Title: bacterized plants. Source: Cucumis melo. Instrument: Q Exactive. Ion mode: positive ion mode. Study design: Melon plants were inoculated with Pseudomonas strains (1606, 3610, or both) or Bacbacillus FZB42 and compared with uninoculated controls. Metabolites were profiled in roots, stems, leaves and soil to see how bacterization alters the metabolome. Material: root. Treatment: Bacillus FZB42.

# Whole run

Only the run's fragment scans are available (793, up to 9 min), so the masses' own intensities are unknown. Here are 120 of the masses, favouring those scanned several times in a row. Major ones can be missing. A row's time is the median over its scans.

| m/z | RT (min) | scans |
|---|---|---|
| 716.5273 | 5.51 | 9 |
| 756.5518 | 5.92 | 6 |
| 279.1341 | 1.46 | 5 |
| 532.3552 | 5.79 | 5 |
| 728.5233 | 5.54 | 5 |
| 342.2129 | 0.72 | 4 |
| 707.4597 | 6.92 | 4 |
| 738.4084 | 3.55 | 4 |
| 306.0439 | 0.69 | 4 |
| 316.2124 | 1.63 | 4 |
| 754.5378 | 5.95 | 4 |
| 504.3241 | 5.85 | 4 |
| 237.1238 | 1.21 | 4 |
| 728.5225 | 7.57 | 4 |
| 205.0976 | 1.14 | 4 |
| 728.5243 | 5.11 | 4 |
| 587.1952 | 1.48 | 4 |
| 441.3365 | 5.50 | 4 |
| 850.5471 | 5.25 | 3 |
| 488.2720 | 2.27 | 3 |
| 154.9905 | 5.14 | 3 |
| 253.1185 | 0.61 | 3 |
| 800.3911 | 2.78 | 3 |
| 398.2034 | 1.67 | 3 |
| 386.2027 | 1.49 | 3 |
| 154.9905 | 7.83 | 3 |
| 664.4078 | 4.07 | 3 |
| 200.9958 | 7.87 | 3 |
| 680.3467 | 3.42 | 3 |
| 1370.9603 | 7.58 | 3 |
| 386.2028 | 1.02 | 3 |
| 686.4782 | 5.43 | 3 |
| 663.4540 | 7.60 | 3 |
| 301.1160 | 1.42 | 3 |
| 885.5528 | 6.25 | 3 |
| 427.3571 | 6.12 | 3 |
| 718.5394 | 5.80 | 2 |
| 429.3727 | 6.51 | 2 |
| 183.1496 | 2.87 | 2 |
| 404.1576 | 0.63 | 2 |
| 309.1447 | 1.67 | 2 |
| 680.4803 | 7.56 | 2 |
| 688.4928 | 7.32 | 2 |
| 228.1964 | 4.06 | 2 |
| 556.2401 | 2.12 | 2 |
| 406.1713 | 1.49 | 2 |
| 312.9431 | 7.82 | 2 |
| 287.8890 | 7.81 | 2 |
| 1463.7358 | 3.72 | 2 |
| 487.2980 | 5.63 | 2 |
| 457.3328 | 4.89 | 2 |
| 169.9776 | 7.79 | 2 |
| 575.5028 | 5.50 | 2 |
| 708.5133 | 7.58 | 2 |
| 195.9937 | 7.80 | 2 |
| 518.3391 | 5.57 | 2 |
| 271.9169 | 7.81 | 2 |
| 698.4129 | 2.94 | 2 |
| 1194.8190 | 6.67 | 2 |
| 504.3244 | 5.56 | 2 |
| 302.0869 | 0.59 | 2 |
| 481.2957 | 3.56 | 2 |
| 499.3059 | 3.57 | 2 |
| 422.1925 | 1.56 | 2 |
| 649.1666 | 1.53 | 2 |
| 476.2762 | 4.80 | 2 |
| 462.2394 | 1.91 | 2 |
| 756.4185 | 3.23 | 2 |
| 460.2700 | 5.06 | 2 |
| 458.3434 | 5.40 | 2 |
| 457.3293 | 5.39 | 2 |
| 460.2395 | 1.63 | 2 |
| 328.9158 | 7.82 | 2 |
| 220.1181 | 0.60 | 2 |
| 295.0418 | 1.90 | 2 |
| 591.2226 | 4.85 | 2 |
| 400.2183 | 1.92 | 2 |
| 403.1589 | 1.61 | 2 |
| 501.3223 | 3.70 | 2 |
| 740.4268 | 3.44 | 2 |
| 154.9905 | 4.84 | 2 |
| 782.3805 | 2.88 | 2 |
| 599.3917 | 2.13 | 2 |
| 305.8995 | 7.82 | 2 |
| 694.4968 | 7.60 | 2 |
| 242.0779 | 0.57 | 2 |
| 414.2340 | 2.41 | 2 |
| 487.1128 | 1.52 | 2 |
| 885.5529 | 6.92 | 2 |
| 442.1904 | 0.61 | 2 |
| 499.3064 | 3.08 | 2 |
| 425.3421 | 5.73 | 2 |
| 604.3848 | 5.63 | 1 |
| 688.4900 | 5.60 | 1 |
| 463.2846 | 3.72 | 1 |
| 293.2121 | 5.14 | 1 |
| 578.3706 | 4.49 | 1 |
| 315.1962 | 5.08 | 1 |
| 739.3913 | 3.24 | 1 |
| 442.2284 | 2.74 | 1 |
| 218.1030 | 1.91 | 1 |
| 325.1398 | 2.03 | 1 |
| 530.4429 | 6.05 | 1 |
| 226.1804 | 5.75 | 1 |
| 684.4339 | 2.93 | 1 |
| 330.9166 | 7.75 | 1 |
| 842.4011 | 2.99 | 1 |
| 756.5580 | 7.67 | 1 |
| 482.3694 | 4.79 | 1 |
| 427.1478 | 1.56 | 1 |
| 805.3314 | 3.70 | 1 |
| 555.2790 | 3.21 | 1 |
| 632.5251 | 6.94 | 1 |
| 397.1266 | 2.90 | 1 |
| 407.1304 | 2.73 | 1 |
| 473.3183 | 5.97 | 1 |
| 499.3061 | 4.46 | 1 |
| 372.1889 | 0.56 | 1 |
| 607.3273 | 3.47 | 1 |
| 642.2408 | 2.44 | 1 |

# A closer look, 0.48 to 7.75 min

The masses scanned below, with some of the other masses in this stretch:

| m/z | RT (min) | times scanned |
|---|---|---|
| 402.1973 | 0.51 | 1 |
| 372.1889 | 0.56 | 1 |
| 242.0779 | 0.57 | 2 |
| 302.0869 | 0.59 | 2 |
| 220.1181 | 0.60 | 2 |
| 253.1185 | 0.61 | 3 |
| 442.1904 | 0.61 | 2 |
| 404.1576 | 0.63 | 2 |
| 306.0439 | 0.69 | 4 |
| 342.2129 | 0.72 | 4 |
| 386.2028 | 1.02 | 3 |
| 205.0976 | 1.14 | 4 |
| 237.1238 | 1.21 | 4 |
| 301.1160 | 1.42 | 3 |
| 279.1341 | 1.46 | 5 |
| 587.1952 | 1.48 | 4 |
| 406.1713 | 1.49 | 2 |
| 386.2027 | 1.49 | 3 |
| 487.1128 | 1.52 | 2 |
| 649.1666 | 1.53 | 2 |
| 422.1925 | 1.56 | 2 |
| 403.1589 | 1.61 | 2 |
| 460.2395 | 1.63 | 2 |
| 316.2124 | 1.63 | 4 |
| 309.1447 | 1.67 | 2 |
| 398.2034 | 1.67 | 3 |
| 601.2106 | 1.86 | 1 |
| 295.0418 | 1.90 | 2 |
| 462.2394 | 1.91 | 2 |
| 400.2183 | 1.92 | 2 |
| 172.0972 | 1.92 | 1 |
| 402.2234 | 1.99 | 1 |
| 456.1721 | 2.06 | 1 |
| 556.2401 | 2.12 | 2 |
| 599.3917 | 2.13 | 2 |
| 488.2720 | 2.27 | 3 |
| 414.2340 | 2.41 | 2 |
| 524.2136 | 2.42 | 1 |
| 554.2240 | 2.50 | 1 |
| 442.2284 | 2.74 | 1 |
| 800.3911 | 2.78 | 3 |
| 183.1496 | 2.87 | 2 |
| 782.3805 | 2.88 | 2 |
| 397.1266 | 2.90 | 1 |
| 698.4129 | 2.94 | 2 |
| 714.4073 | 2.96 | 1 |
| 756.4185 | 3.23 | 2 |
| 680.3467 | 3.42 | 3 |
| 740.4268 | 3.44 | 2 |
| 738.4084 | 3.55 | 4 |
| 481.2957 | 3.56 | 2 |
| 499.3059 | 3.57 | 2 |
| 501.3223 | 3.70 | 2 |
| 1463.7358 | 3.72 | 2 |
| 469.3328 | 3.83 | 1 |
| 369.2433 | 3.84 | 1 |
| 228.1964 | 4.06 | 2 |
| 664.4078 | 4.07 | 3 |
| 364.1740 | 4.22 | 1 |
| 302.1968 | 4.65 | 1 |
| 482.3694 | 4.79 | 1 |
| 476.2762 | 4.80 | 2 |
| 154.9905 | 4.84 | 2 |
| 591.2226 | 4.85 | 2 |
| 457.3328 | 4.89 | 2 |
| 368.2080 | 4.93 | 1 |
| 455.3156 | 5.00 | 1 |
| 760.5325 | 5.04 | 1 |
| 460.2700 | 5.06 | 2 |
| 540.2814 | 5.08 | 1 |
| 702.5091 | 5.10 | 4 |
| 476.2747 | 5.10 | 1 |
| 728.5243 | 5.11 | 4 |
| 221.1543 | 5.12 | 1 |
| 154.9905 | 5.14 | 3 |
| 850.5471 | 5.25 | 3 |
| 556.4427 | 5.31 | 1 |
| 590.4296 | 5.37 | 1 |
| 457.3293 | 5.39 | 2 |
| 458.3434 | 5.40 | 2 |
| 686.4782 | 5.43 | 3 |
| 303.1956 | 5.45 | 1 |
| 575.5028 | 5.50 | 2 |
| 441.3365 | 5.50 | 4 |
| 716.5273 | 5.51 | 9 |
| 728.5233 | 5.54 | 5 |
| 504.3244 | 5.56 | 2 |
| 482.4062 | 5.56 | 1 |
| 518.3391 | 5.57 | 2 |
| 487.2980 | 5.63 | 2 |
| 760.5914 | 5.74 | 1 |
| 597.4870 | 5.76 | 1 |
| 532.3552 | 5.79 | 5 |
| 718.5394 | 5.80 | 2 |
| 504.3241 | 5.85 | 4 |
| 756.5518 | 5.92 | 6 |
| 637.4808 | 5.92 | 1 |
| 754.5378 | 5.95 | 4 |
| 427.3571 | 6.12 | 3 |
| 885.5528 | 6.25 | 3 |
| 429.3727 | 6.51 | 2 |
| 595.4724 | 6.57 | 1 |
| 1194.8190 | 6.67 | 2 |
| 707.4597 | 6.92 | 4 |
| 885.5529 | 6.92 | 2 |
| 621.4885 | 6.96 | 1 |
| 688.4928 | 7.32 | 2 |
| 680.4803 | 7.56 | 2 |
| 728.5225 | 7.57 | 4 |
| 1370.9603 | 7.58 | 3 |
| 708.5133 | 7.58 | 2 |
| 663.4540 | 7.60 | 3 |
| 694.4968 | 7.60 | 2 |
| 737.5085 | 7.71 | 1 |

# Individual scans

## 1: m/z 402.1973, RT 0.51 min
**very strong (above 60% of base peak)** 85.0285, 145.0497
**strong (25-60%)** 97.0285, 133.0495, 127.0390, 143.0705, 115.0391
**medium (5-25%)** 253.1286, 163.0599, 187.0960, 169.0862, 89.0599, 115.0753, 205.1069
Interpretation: Likely formula C15H28O11 ([M+NH4]+, ion C15H32NO11+). Estimated probability 0.99.
Peak formulas, by exact mass:
- 85.0285: C4H5O2+
- 89.0599: C4H9O2+
- 97.0285: C5H5O2+
- 115.0391: C5H7O3+
- 115.0753: C6H11O2+
- 127.0390: C6H7O3+
- 133.0495: C5H9O4+
- 143.0705: C7H11O3+
- 145.0497: C6H9O4+
- 163.0599: C6H11O5+
- 169.0862: C9H13O3+
- 187.0960: C9H15O4+
- 205.1069: C9H17O5+
- 253.1286: C10H21O7+

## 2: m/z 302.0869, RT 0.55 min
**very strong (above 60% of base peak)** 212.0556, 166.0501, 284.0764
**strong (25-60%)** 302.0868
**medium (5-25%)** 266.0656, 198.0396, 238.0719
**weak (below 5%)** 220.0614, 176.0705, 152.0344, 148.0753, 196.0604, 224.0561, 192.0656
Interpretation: Likely formula C12H15NO8 ([M+H]+, ion C12H16NO8+). Estimated probability 0.97.
Peak formulas, by exact mass:
- 166.0501: C8H8NO3+
- 198.0396: C8H8NO5+
- 212.0556: C9H10NO5+ (C3H6O3 lost)
- 220.0614: C11H10NO4+
- 238.0719: C11H12NO5+ (CH2O2 + H2O lost)
- 266.0656: C12H12NO6+ (2 H2O lost)
- 284.0764: C12H14NO7+ (H2O lost)
- 302.0868: precursor

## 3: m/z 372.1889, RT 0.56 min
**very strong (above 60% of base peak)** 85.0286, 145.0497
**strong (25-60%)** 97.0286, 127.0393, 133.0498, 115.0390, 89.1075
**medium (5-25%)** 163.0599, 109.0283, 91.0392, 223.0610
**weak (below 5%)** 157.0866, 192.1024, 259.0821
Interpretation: Likely formula C14H26O10 ([M+NH4]+, ion C14H30NO10+). Estimated probability 0.94. Class: Organooxygen compounds.
Possible structures for C14H26O10 [M+NH4]+ (probability):
- CCCOC1OC(COC2OCC(O)C(O)C2O)C(O)C(O)C1O 17%
- CC(C)OC1OC(COC2OCC(O)C(O)C2O)C(O)C(O)C1O 4%
- CC(C)OC1OC(COC2OCC(O)(CO)C2O)C(O)C(O)C1O 3%
- other 76%
Peak formulas, by exact mass:
- 85.0286: C4H5O2+
- 91.0392: C3H7O3+
- 97.0286: C5H5O2+
- 109.0283: C6H5O2+
- 115.0390: C5H7O3+
- 127.0393: C6H7O3+
- 133.0498: C5H9O4+
- 145.0497: C6H9O4+
- 157.0866: C8H13O3+
- 163.0599: C6H11O5+
- 192.1024: C11H14NO2+
- 259.0821: C11H15O7+

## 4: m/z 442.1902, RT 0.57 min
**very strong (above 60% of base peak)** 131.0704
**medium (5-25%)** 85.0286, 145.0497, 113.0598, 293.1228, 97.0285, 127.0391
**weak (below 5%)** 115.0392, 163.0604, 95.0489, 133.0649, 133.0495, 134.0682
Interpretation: Likely formula C17H28O12 ([M+NH4]+, ion C17H32NO12+). Estimated probability 0.99.
Peak formulas, by exact mass:
- 85.0286: C4H5O2+
- 97.0285: C5H5O2+
- 113.0598: C6H9O2+
- 115.0392: C5H7O3+
- 127.0391: C6H7O3+
- 131.0704: C6H11O3+
- 145.0497: C6H9O4+
- 163.0604: C6H11O5+
- 293.1228: C12H21O8+

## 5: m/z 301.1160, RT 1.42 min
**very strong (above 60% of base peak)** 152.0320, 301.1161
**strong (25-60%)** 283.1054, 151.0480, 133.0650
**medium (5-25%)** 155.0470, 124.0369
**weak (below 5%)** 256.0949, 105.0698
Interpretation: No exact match. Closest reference: a known compound, COc1cc(CNC(CCC(N)=O)C(=O)O)cc(OC)c1O ([M+Na]+ 335.1214), shifted by -34.0055 (-H2O2). That gives C14H18N2O4 ([M+Na]+). Probably H2O2 fewer; the site is not known. The link is tentative.
Peak formulas, by exact mass:
- 124.0369: C4H7NNaO2+
- 133.0650: C9H9O+
- 151.0480: C5H8N2NaO2+
- 152.0320: C5H7NNaO3+
- 155.0470: C9H8NaO+
- 283.1054: C14H16N2NaO3+ (H2O lost)
- 301.1161: precursor

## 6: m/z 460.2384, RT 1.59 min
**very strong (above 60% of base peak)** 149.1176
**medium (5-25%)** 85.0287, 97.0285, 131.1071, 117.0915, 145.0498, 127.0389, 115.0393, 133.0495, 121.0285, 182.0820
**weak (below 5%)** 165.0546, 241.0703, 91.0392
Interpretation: Likely formula C18H34O12 ([M+NH4]+, ion C18H38NO12+). Estimated probability 0.96.
Peak formulas, by exact mass:
- 85.0287: C4H5O2+
- 97.0285: C5H5O2+
- 115.0393: C5H7O3+
- 117.0915: C6H13O2+
- 121.0285: C7H5O2+
- 127.0389: C6H7O3+
- 131.1071: C7H15O2+
- 133.0495: C5H9O4+
- 145.0498: C6H9O4+
- 149.1176: C7H17O3+
- 182.0820: C9H12NO3+

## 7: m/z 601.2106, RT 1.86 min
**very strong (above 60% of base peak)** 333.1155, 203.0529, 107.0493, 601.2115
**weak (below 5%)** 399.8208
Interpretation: Likely formula C25H38O15 ([M+Na]+, ion C25H38NaO15+). Estimated probability 0.99. Class: Organooxygen compounds.
Possible structures for C25H38O15 [M+Na]+ (probability):
- CCC(C)(OC1OC(CO)C(O)C(O)C1O)C(O)C(=O)OCc1ccc(OC2OC(CO)C(O)C(O)C2O)cc1 (in silico) 11%
- CCC(C)(O)C(OC1OC(CO)C(O)C(O)C1O)C(=O)OCc1ccc(OC2OC(CO)C(O)C(O)C2O)cc1 (in silico) 3%
- other 86%
Peak formulas, by exact mass:
- 107.0493: C7H7O+
- 203.0529: C6H12NaO6+
- 333.1155: C12H22NaO9+
- 601.2115: precursor

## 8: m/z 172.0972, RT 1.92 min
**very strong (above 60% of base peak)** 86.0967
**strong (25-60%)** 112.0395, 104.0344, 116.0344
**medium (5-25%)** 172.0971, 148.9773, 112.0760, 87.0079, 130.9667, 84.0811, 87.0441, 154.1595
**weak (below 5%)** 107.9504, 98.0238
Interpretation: Ion formula C8H14NO3+; adduct and structure open. Possibly formed in the source. Estimated probability 1.00.
Peak formulas, by exact mass:
- 84.0811: C5H10N+ (C3H4O3 lost)
- 86.0967: C5H12N+ (C3H2O3 lost)
- 87.0079: C3H3O3+ (C5H11N lost)
- 87.0441: C4H7O2+ (C4H7NO lost)
- 98.0238: C4H4NO2+ (C4H10O lost)
- 104.0344: C3H6NO3+ (C5H8 lost)
- 112.0395: C5H6NO2+ (C3H8O lost)
- 112.0760: C6H10NO+ (C2H4O2 lost)
- 116.0344: C4H6NO3+ (C4H8 lost)
- 172.0971: precursor

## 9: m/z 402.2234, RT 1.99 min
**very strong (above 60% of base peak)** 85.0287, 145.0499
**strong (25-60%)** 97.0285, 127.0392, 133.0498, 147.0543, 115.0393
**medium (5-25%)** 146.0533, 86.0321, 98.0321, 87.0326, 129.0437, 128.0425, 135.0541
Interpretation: By mass alone: 127.0392 C6H7O3+, 115.0393 C5H7O3+, 97.0285 C5H5O2+, 85.0287 C4H5O2+. Formula: undetermined. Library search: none.

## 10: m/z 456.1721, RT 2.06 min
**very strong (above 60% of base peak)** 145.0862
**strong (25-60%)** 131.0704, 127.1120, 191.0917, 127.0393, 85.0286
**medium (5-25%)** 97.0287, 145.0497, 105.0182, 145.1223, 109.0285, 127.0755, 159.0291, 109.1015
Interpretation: Ion formula C17H30NO13+; adduct and structure open. Estimated probability 1.00.
Peak formulas, by exact mass:
- 85.0286: C4H5O2+
- 97.0287: C5H5O2+
- 105.0182: C3H5O4+
- 109.0285: C6H5O2+
- 109.1015: C8H13+
- 127.0393: C6H7O3+
- 127.0755: C7H11O2+
- 127.1120: C8H15O+
- 131.0704: C6H11O3+
- 145.0497: C6H9O4+
- 145.0862: C7H13O3+
- 145.1223: C8H17O2+
- 159.0291: C6H7O5+
- 191.0917: C8H15O5+

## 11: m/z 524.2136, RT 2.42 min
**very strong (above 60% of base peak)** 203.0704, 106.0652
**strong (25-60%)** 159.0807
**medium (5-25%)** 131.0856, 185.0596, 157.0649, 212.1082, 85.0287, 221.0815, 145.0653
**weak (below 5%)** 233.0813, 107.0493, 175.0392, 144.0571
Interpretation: Ion formula C25H34NO11+; adduct and structure open. Estimated probability 0.99.
Peak formulas, by exact mass:
- 85.0287: C4H5O2+
- 107.0493: C7H7O+
- 131.0856: C10H11+
- 145.0653: C10H9O+
- 157.0649: C11H9O+
- 159.0807: C11H11O+
- 185.0596: C12H9O2+
- 203.0704: C12H11O3+
- 212.1082: C14H14NO+
- 221.0815: C12H13O4+
- 233.0813: C13H13O4+

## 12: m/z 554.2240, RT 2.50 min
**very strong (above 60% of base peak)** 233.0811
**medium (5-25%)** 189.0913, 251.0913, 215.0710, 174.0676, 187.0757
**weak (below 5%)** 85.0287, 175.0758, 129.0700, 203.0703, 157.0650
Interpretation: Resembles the [M+NH4]+ spectrum of Isolariciresinol 9'-O-glucoside (COc1cc(C2c3cc(O)c(OC)cc3CC(CO)C2COC2OC(CO)C(O)C(O)C2O)ccc1O, m/z 540.2439); the precursor differs by +O -H2. So [M+NH4]+ of C26H32O12. Most simply CH2 oxidized to a carbonyl, position undetermined. The link is tentative.
Peak formulas, by exact mass:
- 129.0700: C10H9+
- 157.0650: C11H9O+
- 175.0758: C11H11O2+
- 187.0757: C12H11O2+
- 189.0913: C12H13O2+
- 203.0703: C12H11O3+
- 215.0710: C13H11O3+
- 233.0811: C13H13O4+
- 251.0913: C13H15O5+

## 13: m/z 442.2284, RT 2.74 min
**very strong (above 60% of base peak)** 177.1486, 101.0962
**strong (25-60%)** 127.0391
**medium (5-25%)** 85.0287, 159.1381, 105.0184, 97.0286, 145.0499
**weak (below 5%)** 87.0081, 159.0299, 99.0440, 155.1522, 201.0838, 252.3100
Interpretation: Likely formula C18H32O11 ([M+NH4]+, ion C18H36NO11+). Estimated probability 0.99.
Peak formulas, by exact mass:
- 85.0287: C4H5O2+
- 87.0081: C3H3O3+
- 97.0286: C5H5O2+
- 101.0962: C6H13O+
- 105.0184: C3H5O4+
- 127.0391: C6H7O3+
- 145.0499: C6H9O4+
- 159.0299: C6H7O5+
- 159.1381: C9H19O2+
- 177.1486: C9H21O3+

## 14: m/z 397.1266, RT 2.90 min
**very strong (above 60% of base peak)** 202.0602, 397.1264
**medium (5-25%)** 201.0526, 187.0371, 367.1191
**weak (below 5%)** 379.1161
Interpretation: Likely formula C20H22O7 ([M+Na]+, ion C20H22NaO7+). Estimated probability 0.93.
Peak formulas, by exact mass:
- 187.0371: C9H8NaO3+
- 201.0526: C10H10NaO3+
- 202.0602: C10H11NaO3+•
- 397.1264: precursor

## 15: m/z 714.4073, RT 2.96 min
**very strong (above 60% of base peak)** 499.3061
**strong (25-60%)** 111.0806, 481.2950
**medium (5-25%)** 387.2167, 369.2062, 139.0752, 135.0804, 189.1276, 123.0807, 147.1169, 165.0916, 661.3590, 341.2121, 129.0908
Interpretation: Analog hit: arvenin III | CC(C)(O)C=CC(=O)C(C)(O)C1C(O)CC2(C)C3CC=C4C(CC(OC5OC(CO)C(O)C(O)C5O)C(=O)C4(C)C)C3(C)C(=O)CC12C | [M+NH4]+ | delta +18.0106 | +H2O. That gives C36H60NO13+. Treat the relationship as a lead only.
Peak formulas, by exact mass:
- 111.0806: C7H11O+
- 123.0807: C8H11O+
- 129.0908: C7H13O2+
- 135.0804: C9H11O+
- 139.0752: C8H11O2+
- 147.1169: C11H15+
- 165.0916: C10H13O2+
- 189.1276: C13H17O+
- 341.2121: C22H29O3+
- 369.2062: C23H29O4+
- 387.2167: C23H31O5+

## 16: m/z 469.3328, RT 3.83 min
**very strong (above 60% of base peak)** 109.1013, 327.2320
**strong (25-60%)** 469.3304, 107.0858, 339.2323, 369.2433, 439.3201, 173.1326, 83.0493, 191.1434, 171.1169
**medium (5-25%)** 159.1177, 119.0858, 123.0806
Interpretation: Ion formula C30H45O4+; adduct and structure open. Estimated probability 1.00.
Peak formulas, by exact mass:
- 83.0493: C5H7O+
- 107.0858: C8H11+
- 109.1013: C8H13+
- 119.0858: C9H11+
- 123.0806: C8H11O+
- 159.1177: C12H15+
- 171.1169: C13H15+
- 173.1326: C13H17+
- 191.1434: C13H19O+
- 327.2320: C22H31O2+
- 339.2323: C23H31O2+
- 369.2433: C24H33O3+
- 439.3201: C29H43O3+ (CH2O lost)
- 469.3304: precursor

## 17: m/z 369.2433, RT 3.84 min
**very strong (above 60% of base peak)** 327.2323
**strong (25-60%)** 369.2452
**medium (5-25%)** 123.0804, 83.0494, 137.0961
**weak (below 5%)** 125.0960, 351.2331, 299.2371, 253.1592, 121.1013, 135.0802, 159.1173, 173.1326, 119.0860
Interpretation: Ion formula C24H33O3+; adduct and structure open. Estimated probability 1.00. Class: Steroids and steroid derivatives.
Peak formulas, by exact mass:
- 83.0494: C5H7O+
- 121.1013: C9H13+
- 123.0804: C8H11O+
- 125.0960: C8H13O+
- 135.0802: C9H11O+
- 137.0961: C9H13O+
- 253.1592: C18H21O+
- 299.2371: C21H31O+ (C3H2O2 lost)
- 327.2323: C22H31O2+ (C2H2O lost)
- 351.2331: C24H31O2+ (H2O lost)
- 369.2452: precursor

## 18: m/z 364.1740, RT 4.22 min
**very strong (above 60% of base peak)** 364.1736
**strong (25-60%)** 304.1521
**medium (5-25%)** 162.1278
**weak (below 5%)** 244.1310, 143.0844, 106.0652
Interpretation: Likely formula C17H27NO6 ([M+Na]+, ion C17H27NNaO6+). Estimated probability 0.97.
Peak formulas, by exact mass:
- 106.0652: C7H8N+
- 162.1278: C11H16N+
- 244.1310: C13H19NNaO2+
- 304.1521: C15H23NNaO4+ (C2H4O2 lost)
- 364.1736: precursor

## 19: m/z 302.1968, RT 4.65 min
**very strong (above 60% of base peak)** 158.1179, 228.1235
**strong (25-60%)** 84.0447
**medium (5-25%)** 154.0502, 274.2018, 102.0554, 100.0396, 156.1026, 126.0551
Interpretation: Likely formula C15H27NO5 ([M+H]+, ion C15H28NO5+). Estimated probability 0.88.
Peak formulas, by exact mass:
- 84.0447: C4H6NO+
- 100.0396: C4H6NO2+
- 102.0554: C4H8NO2+
- 126.0551: C6H8NO2+
- 154.0502: C7H8NO3+
- 156.1026: C8H14NO2+
- 158.1179: C8H16NO2+
- 228.1235: C11H18NO4+ (C4H10O lost)
- 274.2018: C14H28NO4+ (CO lost)

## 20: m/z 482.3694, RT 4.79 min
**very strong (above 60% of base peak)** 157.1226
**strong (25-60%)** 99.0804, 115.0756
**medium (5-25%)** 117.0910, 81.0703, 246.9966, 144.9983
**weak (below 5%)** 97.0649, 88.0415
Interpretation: Likely formula C24H48O8 ([M+NH4]+, ion C24H52NO8+). Estimated probability 0.85. Class: Organooxygen compounds.
Possible structures for C24H48O8 [M+NH4]+ (probability):
- C=CCOCC(C)OCC(C)OCC(C)OCC(C)OCC(C)OCC(C)OCC(C)O (in silico) 18%
- C=CCOC(C)COC(C)COC(C)COC(C)COC(C)COC(C)COC(C)CO (in silico) 3%
- other 79%
Peak formulas, by exact mass:
- 81.0703: C6H9+
- 97.0649: C6H9O+
- 99.0804: C6H11O+
- 115.0756: C6H11O2+
- 117.0910: C6H13O2+
- 157.1226: C9H17O2+

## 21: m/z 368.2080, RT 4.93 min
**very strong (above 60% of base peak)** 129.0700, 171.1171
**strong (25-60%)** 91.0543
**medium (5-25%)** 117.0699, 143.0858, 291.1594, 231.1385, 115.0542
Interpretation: Likely formula C19H26O6 ([M+NH4]+, ion C19H30NO6+). Estimated probability 0.96.
Peak formulas, by exact mass:
- 91.0543: C7H7+
- 115.0542: C9H7+
- 117.0699: C9H9+
- 129.0700: C10H9+
- 143.0858: C11H11+
- 171.1171: C13H15+
- 231.1385: C15H19O2+
- 291.1594: C17H23O4+ (C2H7NO2 lost)

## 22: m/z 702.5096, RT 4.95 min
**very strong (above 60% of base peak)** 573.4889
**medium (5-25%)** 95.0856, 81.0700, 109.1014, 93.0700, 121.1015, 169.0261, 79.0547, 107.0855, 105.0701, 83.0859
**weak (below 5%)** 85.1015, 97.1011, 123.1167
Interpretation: Ion formula C38H73NO8P+; adduct and structure open. Estimated probability 0.99. Class: Glycerophospholipids.
Peak formulas, by exact mass:
- 79.0547: C6H7+
- 81.0700: C6H9+
- 83.0859: C6H11+
- 93.0700: C7H9+
- 95.0856: C7H11+
- 105.0701: C8H9+
- 107.0855: C8H11+
- 109.1014: C8H13+
- 121.1015: C9H13+
- 169.0261: C4H10O5P+
- 573.4889: C37H65O4+

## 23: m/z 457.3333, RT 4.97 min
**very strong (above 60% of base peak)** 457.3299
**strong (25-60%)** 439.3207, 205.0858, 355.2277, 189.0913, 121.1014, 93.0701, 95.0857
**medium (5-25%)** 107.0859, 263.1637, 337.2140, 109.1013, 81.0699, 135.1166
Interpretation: Ion formula C29H45O4+; adduct and structure open. Estimated probability 0.99.
Peak formulas, by exact mass:
- 81.0699: C6H9+
- 93.0701: C7H9+
- 95.0857: C7H11+
- 107.0859: C8H11+
- 109.1013: C8H13+
- 121.1014: C9H13+
- 135.1166: C10H15+
- 189.0913: C12H13O2+
- 205.0858: C12H13O3+
- 263.1637: C16H23O3+
- 355.2277: C23H31O3+
- 439.3207: C29H43O3+ (H2O lost)
- 457.3299: precursor

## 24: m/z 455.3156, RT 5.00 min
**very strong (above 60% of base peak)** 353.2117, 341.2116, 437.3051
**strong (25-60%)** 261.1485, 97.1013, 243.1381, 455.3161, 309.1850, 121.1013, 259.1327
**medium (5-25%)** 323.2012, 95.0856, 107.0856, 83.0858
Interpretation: Ion formula C29H43O4+; adduct and structure open. Estimated probability 0.99.
Peak formulas, by exact mass:
- 83.0858: C6H11+
- 95.0856: C7H11+
- 97.1013: C7H13+
- 107.0856: C8H11+
- 121.1013: C9H13+
- 243.1381: C16H19O2+
- 259.1327: C16H19O3+
- 261.1485: C16H21O3+
- 309.1850: C21H25O2+
- 323.2012: C22H27O2+
- 341.2116: C22H29O3+
- 353.2117: C23H29O3+
- 437.3051: C29H41O3+ (H2O lost)
- 455.3161: precursor

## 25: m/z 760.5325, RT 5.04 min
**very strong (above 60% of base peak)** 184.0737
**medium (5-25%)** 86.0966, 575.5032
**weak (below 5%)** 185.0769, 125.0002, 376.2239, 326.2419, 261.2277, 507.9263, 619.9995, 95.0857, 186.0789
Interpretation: ether phosphatidylcholine; PC O-36:8; C44H74NO7P; [M+H]+.
Peak formulas, by exact mass:
- 86.0966: C5H12N+
- 125.0002: C2H6O4P+
- 184.0737: C5H15NO4P+
- 575.5032: C37H67O4+

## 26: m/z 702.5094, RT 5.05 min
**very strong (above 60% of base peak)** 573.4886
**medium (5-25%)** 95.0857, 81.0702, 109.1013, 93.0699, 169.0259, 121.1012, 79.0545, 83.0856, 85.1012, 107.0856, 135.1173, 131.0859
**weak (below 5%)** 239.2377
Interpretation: Ion formula C38H73NO8P+; adduct and structure open. Estimated probability 0.99. Class: Glycerophospholipids.
Peak formulas, by exact mass:
- 79.0545: C6H7+
- 81.0702: C6H9+
- 83.0856: C6H11+
- 85.1012: C6H13+
- 93.0699: C7H9+
- 95.0857: C7H11+
- 107.0856: C8H11+
- 109.1013: C8H13+
- 121.1012: C9H13+
- 131.0859: C10H11+
- 135.1173: C10H15+
- 169.0259: C4H10O5P+
- 239.2377: C16H31O+
- 573.4886: C37H65O4+

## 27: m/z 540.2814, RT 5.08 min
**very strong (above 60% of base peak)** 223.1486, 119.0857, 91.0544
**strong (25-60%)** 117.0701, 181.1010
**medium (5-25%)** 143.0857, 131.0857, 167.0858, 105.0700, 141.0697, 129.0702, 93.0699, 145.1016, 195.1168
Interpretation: Likely formula C27H38O10 ([M+NH4]+, ion C27H42NO10+). Estimated probability 0.85.
Peak formulas, by exact mass:
- 91.0544: C7H7+
- 93.0699: C7H9+
- 105.0700: C8H9+
- 117.0701: C9H9+
- 119.0857: C9H11+
- 129.0702: C10H9+
- 131.0857: C10H11+
- 141.0697: C11H9+
- 143.0857: C11H11+
- 145.1016: C11H13+
- 167.0858: C13H11+
- 181.1010: C14H13+
- 195.1168: C15H15+
- 223.1486: C17H19+

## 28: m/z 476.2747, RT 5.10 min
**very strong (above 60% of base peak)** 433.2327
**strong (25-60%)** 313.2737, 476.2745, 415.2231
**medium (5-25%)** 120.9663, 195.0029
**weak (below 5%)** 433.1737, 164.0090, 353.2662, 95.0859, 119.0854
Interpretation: Lipid LPE 16:0 (C21H44NO7P, [M+Na]+), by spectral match. The spectrum gives chain length, not branching or attachment site. Compound class: lysophosphatidylethanolamine.
Peak formulas, by exact mass:
- 95.0859: C7H11+
- 164.0090: C2H8NNaO4P+
- 195.0029: C3H9NaO6P+
- 313.2737: C19H37O3+
- 353.2662: C19H38NaO4+
- 415.2231: C19H37NaO6P+ (C2H7NO lost)
- 433.2327: C19H39NaO7P+ (C2H5N lost)
- 476.2745: precursor

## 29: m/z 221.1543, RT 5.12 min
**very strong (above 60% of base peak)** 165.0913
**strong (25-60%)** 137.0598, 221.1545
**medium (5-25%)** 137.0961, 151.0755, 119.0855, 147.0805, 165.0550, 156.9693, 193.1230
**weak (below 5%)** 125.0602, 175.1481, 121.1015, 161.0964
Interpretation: Ion formula C14H21O2+; adduct and structure open. Estimated probability 1.00.
Peak formulas, by exact mass:
- 119.0855: C9H11+
- 137.0598: C8H9O2+ (C6H12 lost)
- 137.0961: C9H13O+ (C5H8O lost)
- 147.0805: C10H11O+ (C4H10O lost)
- 151.0755: C9H11O2+ (C5H10 lost)
- 165.0913: C10H13O2+ (C4H8 lost)
- 193.1230: C12H17O2+ (C2H4 lost)
- 221.1545: precursor

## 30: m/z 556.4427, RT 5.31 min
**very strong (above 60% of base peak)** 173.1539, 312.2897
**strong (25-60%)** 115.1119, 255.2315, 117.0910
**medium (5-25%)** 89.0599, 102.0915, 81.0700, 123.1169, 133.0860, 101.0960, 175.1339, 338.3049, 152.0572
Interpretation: Likely formula C28H58O9 ([M+NH4]+, ion C28H62NO9+). Estimated probability 0.91. Class: Organooxygen compounds.
Possible structures for C28H58O9 [M+NH4]+ (probability):
- CCCCOCC(C)OCC(C)OCC(C)OCC(C)OCC(C)OCC(C)OCC(C)OCC(C)O 25%
- CCCCOC(C)COC(C)COC(C)COC(C)COC(C)COC(C)COC(C)COC(C)CO 6%
- other 69%
Peak formulas, by exact mass:
- 81.0700: C6H9+
- 89.0599: C4H9O2+
- 101.0960: C6H13O+
- 115.1119: C7H15O+
- 117.0910: C6H13O2+
- 123.1169: C9H15+
- 133.0860: C6H13O3+
- 173.1539: C10H21O2+
- 175.1339: C9H19O3+
- 255.2315: C16H31O2+

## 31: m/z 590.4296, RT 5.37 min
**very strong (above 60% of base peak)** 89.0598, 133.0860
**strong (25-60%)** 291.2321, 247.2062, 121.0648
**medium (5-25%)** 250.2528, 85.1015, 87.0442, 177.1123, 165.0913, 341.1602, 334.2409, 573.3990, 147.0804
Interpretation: Ion formula C31H60NO9+; adduct and structure open. Estimated probability 1.00. Class: Phenol ethers.
Peak formulas, by exact mass:
- 85.1015: C6H13+
- 87.0442: C4H7O2+
- 121.0648: C8H9O+
- 147.0804: C10H11O+
- 165.0913: C10H13O2+
- 247.2062: C17H27O+
- 250.2528: C17H32N+
- 291.2321: C19H31O2+
- 573.3990: C31H57O9+ (NH3 lost)

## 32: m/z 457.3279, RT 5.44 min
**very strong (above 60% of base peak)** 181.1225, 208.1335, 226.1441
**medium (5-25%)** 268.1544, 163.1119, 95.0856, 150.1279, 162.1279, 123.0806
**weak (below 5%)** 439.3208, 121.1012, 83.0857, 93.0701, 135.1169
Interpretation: Tentative composition C24H45N2O6+. Estimated probability 0.62.
Peak formulas, by exact mass:
- 95.0856: C7H11+
- 123.0806: C8H11O+
- 150.1279: C10H16N+
- 162.1279: C11H16N+
- 163.1119: C11H15O+
- 181.1225: C11H17O2+
- 208.1335: C12H18NO2+
- 226.1441: C12H20NO3+
- 268.1544: C14H22NO4+

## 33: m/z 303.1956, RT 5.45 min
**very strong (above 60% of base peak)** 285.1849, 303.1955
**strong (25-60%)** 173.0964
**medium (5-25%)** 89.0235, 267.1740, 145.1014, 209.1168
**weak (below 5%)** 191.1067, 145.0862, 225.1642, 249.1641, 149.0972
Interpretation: Ion formula C19H27O3+; adduct and structure open. Estimated probability 1.00. Class: Steroids and steroid derivatives.
Peak formulas, by exact mass:
- 89.0235: C3H5O3+
- 145.0862: C7H13O3+
- 145.1014: C11H13+
- 173.0964: C12H13O+
- 191.1067: C12H15O2+
- 209.1168: C12H17O3+ (C7H10 lost)
- 267.1740: C19H23O+ (2 H2O lost)
- 285.1849: C19H25O2+ (H2O lost)
- 303.1955: precursor

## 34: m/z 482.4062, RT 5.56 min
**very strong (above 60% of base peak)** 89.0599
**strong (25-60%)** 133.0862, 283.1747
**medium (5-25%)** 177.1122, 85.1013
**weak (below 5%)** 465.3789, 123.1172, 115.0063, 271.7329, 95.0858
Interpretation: Likely formula C25H52O7 ([M+NH4]+, ion C25H56NO7+). Estimated probability 0.93. Class: Organooxygen compounds.
Possible structures for C25H52O7 [M+NH4]+ (probability):
- CCCCCCCCCCCCCOCCOCCOCCOCCOCCOCCO 28%
- CCCCCCCCCCCC(C)OCCOCCOCCOCCOCCOCCO (in silico) 6%
- other 66%
Peak formulas, by exact mass:
- 85.1013: C6H13+
- 283.1747: C12H27O7+
- 465.3789: C25H53O7+ (NH3 lost)

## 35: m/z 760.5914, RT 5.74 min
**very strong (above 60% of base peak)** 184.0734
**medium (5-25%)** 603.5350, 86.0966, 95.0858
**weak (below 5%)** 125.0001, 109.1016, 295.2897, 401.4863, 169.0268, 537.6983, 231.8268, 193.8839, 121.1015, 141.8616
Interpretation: [M+H]+ of C42H82NO8P; a weak lead is PE-NMe(20:1(11Z)/16:0), CCCCCCCCC=CCCCCCCCCCC(=O)OCC(COP(=O)(O)OCCNC)OC(=O)CCCCCCCCCCCCCCC or something close to it. Estimated probability 0.51. Class: Glycerophospholipids.
Peak formulas, by exact mass:
- 86.0966: C5H12N+
- 95.0858: C7H11+
- 109.1016: C8H13+
- 125.0001: C2H6O4P+
- 184.0734: C5H15NO4P+
- 603.5350: C39H71O4+

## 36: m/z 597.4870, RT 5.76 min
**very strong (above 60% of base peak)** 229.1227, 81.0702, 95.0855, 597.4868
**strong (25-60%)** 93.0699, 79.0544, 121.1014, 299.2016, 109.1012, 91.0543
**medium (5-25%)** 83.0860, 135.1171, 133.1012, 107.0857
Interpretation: Tentative composition C39H65O4+.
Peak formulas, by exact mass:
- 79.0544: C6H7+
- 81.0702: C6H9+
- 83.0860: C6H11+
- 91.0543: C7H7+
- 93.0699: C7H9+
- 95.0855: C7H11+
- 107.0857: C8H11+
- 109.1012: C8H13+
- 121.1014: C9H13+
- 133.1012: C10H13+
- 135.1171: C10H15+
- 229.1227: C15H17O2+
- 299.2016: C20H27O2+
- 597.4868: precursor

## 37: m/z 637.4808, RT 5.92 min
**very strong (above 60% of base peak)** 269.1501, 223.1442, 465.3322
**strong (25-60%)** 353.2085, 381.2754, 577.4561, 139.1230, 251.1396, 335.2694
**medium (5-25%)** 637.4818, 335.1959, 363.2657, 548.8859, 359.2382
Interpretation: By mass alone: 139.1230 C8H15N2+. Tentative formulas, best first: C36H65N2O7+ 0.40. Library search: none.

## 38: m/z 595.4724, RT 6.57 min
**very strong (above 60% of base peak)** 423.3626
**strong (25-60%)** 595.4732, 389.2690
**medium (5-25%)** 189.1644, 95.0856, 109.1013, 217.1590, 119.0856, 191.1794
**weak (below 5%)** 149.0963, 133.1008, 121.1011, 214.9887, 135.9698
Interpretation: Tentative composition C39H63O4+. Estimated probability 0.73. Class: Prenol lipids.
Peak formulas, by exact mass:
- 95.0856: C7H11+
- 109.1013: C8H13+
- 119.0856: C9H11+
- 133.1008: C10H13+
- 149.0963: C10H13O+
- 189.1644: C14H21+
- 191.1794: C14H23+
- 217.1590: C15H21O+
- 389.2690: C24H37O4+
- 423.3626: C30H47O+
- 595.4732: precursor

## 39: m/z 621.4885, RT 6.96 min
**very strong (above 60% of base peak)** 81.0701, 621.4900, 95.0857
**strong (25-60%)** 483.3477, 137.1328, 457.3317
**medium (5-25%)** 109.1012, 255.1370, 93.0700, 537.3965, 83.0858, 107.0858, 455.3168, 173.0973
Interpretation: Tentative formulas, best first: C41H65O4+ 0.74. The first would be C41H64O4 as [M+H]+. Under C41H65O4+: peaks explained: 537.3965 C35H53O4+, 483.3477 C31H47O4+, 457.3317 C29H45O4+, 455.3168 C29H43O4+, 255.1370 C17H19O2+, 173.0973 C12H13O+, 137.1328 C10H17+, 109.1012 C8H13+, 107.0858 C8H11+, 95.0857 C7H11+, 93.0700 C7H9+, 83.0858 C6H11+, 81.0701 C6H9+. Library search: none.

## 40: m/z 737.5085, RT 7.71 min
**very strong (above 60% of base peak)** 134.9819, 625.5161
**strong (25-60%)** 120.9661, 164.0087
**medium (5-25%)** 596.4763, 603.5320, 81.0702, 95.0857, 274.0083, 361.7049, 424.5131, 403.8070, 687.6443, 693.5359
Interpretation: Tentative composition C40H75NaO8P+. Estimated probability 0.79. Class: Glycerophospholipids.
Possible structures for C40H75O8P [M+Na]+ (probability):
- CCCCCCCCC=CCCCCCCCC(=O)OCC(COP(=O)(O)OC)OC(=O)CCCCCCCC=CCCCCCCCC 15%
- CCCCCC=CCC=CCCCCCCCCCC(=O)OC(COC(=O)CCCCCCCCCCCCCCC)COP(=O)(O)OC 12%
- CCCCCCCC=CCCCCCCCC(=O)OCC(COP(=O)(O)OC)OC(=O)CCCCCCCC=CCCCCCCCCC 8%
- CCCCCC=CCC=CCCCCCCCCCCCC(=O)OC(COC(=O)CCCCCCCCCCCCC)COP(=O)(O)OC 5%
- CCCC=CCC=CCCCCCCCC(=O)OC(COC(=O)CCCCCCCCCCCCCCCCCCC)COP(=O)(O)OC 3%
- other 57%
Peak formulas, by exact mass:
- 81.0702: C6H9+
- 95.0857: C7H11+
- 134.9819: CH5NaO4P+
- 164.0087: C6H5NaO4+•
- 603.5320: C37H72NaO4+

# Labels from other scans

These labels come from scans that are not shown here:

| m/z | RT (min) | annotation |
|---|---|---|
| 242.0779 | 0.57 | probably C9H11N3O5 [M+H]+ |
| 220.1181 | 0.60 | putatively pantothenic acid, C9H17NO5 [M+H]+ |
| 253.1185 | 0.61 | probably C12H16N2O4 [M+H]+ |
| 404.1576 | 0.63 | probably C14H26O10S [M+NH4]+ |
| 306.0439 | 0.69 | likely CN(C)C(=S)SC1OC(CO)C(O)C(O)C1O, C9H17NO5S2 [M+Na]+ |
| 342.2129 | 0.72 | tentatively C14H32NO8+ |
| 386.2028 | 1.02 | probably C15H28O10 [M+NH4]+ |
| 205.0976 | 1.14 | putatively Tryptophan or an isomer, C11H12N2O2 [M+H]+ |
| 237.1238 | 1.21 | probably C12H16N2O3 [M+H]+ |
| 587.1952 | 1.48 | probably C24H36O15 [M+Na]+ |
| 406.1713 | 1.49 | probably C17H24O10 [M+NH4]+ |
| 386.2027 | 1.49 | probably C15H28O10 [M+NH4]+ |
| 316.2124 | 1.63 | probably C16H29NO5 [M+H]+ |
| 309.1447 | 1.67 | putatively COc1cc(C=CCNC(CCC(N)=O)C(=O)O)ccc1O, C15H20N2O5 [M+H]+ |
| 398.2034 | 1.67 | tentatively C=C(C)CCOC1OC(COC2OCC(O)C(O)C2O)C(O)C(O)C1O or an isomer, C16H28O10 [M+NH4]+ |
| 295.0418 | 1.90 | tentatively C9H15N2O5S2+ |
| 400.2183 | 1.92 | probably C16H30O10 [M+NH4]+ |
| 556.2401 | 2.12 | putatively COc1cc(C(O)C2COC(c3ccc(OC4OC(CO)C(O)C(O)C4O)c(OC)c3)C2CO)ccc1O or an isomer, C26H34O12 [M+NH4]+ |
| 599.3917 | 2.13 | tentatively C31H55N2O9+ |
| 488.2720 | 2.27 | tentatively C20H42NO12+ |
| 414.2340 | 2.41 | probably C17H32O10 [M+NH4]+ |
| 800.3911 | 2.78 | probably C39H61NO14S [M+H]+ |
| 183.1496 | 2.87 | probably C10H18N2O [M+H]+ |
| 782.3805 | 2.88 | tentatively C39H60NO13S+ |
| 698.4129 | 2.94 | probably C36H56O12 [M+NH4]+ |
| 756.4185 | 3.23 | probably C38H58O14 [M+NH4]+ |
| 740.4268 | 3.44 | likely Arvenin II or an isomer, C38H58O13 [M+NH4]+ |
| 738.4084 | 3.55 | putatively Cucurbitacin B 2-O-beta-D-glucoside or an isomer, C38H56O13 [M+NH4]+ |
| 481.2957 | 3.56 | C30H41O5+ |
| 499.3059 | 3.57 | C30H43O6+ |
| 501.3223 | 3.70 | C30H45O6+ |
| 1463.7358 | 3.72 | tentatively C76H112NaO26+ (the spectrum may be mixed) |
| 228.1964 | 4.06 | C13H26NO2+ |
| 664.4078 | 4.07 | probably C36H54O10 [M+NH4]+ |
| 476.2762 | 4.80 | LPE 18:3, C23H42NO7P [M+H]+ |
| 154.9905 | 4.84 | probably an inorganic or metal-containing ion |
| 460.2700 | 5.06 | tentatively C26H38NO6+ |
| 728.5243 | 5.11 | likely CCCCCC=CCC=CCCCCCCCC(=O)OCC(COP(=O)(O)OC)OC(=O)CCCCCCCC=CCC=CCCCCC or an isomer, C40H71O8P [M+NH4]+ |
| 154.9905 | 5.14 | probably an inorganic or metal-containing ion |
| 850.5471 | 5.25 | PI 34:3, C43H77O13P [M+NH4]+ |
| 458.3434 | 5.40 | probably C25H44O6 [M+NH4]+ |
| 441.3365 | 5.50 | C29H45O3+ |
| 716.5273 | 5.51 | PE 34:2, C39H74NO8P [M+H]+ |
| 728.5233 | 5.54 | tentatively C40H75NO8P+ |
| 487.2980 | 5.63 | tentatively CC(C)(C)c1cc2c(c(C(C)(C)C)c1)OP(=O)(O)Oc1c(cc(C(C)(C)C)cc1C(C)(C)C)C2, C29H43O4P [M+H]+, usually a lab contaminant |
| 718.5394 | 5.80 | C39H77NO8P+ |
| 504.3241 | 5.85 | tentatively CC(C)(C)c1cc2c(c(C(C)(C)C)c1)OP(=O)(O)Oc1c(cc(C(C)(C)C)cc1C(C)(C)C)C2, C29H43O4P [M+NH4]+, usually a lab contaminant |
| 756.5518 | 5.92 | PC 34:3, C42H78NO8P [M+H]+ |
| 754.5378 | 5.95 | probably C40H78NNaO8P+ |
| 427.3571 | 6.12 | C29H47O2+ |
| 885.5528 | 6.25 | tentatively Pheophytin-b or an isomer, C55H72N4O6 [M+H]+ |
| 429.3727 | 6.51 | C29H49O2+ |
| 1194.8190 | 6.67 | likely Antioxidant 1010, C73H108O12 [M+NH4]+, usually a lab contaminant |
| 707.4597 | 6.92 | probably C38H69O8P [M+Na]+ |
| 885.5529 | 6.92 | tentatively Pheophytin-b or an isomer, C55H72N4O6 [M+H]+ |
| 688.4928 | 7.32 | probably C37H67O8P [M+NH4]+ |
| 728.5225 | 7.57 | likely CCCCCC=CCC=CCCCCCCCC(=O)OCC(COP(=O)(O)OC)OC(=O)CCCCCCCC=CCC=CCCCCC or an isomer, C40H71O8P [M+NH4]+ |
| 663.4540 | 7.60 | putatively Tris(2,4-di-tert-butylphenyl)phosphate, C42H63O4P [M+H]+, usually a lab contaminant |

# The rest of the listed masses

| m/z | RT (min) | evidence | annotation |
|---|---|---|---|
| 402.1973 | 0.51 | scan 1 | probably C15H28O11 [M+NH4]+ |
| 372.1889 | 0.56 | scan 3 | probably C14H26O10 [M+NH4]+ |
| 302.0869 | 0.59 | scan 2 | probably C12H15NO8 [M+H]+ |
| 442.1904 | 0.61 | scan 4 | probably C17H28O12 [M+NH4]+ |
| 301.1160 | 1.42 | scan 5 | probably C14H18N2O4 [M+Na]+ |
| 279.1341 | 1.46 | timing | probably [M+H]+ of the molecule that gives 301.1160 (C14H18N2O4) |
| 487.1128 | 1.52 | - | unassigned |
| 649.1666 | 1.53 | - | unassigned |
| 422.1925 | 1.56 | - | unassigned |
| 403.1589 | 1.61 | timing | probably [M+Na]+ of the molecule that gives 398.2034 (tentatively C=C(C)CCOC1OC(COC2OCC(O)C(O)C2O)C(O)C(O)C1O or an isomer) |
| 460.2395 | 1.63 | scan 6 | probably C18H34O12 [M+NH4]+ |
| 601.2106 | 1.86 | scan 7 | probably C25H38O15 [M+Na]+ |
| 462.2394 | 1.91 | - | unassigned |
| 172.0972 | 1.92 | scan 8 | C8H14NO3+ |
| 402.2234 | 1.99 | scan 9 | unassigned |
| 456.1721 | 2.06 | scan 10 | C17H30NO13+ |
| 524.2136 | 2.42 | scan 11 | C25H34NO11+ |
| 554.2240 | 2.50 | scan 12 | probably C26H32O12 [M+NH4]+ |
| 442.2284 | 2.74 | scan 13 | probably C18H32O11 [M+NH4]+ |
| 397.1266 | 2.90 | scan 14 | probably C20H22O7 [M+Na]+ |
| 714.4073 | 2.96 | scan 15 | C36H60NO13+ |
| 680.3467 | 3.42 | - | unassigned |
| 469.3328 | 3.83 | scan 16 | C30H45O4+ |
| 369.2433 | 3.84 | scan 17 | C24H33O3+ |
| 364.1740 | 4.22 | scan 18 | probably C17H27NO6 [M+Na]+ |
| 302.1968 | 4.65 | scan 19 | probably C15H27NO5 [M+H]+ |
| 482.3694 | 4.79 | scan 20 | probably C24H48O8 [M+NH4]+ |
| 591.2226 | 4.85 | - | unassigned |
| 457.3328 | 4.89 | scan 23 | C29H45O4+ |
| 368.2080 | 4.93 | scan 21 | probably C19H26O6 [M+NH4]+ |
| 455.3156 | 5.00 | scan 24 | C29H43O4+ |
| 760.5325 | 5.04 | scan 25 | PC O-36:8, C44H74NO7P [M+H]+ |
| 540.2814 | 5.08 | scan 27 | probably C27H38O10 [M+NH4]+ |
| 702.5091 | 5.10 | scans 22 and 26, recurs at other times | C38H73NO8P+ (perhaps background, or a peak's tail) |
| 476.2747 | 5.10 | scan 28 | putatively LPE 16:0, C21H44NO7P [M+Na]+ |
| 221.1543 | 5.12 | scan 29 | C14H21O2+ |
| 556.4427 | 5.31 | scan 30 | probably C28H58O9 [M+NH4]+ |
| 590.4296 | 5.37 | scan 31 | C31H60NO9+ |
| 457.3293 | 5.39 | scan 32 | tentatively C24H45N2O6+ |
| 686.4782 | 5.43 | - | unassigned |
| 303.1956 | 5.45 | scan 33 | C19H27O3+ |
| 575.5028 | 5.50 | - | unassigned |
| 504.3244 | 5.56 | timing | probably [M+NH4]+ of the molecule that gives 487.2980 (C29H43O4P), usually a lab contaminant |
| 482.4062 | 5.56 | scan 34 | probably C25H52O7 [M+NH4]+, in a PEG-type series, so probably a contaminant |
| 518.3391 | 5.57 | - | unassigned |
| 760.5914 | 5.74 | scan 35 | tentatively PE-NMe(20:1(11Z)/16:0) or an isomer, C42H82NO8P [M+H]+ |
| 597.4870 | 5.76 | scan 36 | tentatively C39H65O4+ |
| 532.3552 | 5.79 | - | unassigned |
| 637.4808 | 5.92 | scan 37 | unassigned |
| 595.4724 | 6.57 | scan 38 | tentatively C39H63O4+ |
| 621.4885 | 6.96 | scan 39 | unassigned |
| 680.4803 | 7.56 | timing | probably [M+NH4]+ of the molecule that gives 663.4540 (putatively Tris(2,4-di-tert-butylphenyl)phosphate), usually a lab contaminant |
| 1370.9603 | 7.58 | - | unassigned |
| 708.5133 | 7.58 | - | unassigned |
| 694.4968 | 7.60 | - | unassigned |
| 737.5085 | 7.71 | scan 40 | tentatively C40H75NaO8P+ |

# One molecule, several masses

- At 1.42 min, 2 masses probably come from one molecule, C14H18N2O4: 301.1160 [M+Na]+ and 279.1341 [M+H]+.
- At 1.67 min, 2 masses probably come from one molecule, tentatively C=C(C)CCOC1OC(COC2OCC(O)C(O)C2O)C(O)C(O)C1O or an isomer (C16H28O10): 398.2034 [M+NH4]+ and 403.1589 [M+Na]+.
- At 5.63 min, 2 masses probably come from one molecule, tentatively CC(C)(C)c1cc2c(c(C(C)(C)C)c1)OP(=O)(O)Oc1c(cc(C(C)(C)C)cc1C(C)(C)C)C2 (C29H43O4P), usually a lab contaminant: 487.2980 [M+H]+ and 504.3244 [M+NH4]+.
- At 7.60 min, 2 masses probably come from one molecule, putatively Tris(2,4-di-tert-butylphenyl)phosphate (C42H63O4P), usually a lab contaminant: 663.4540 [M+H]+ and 680.4803 [M+NH4]+.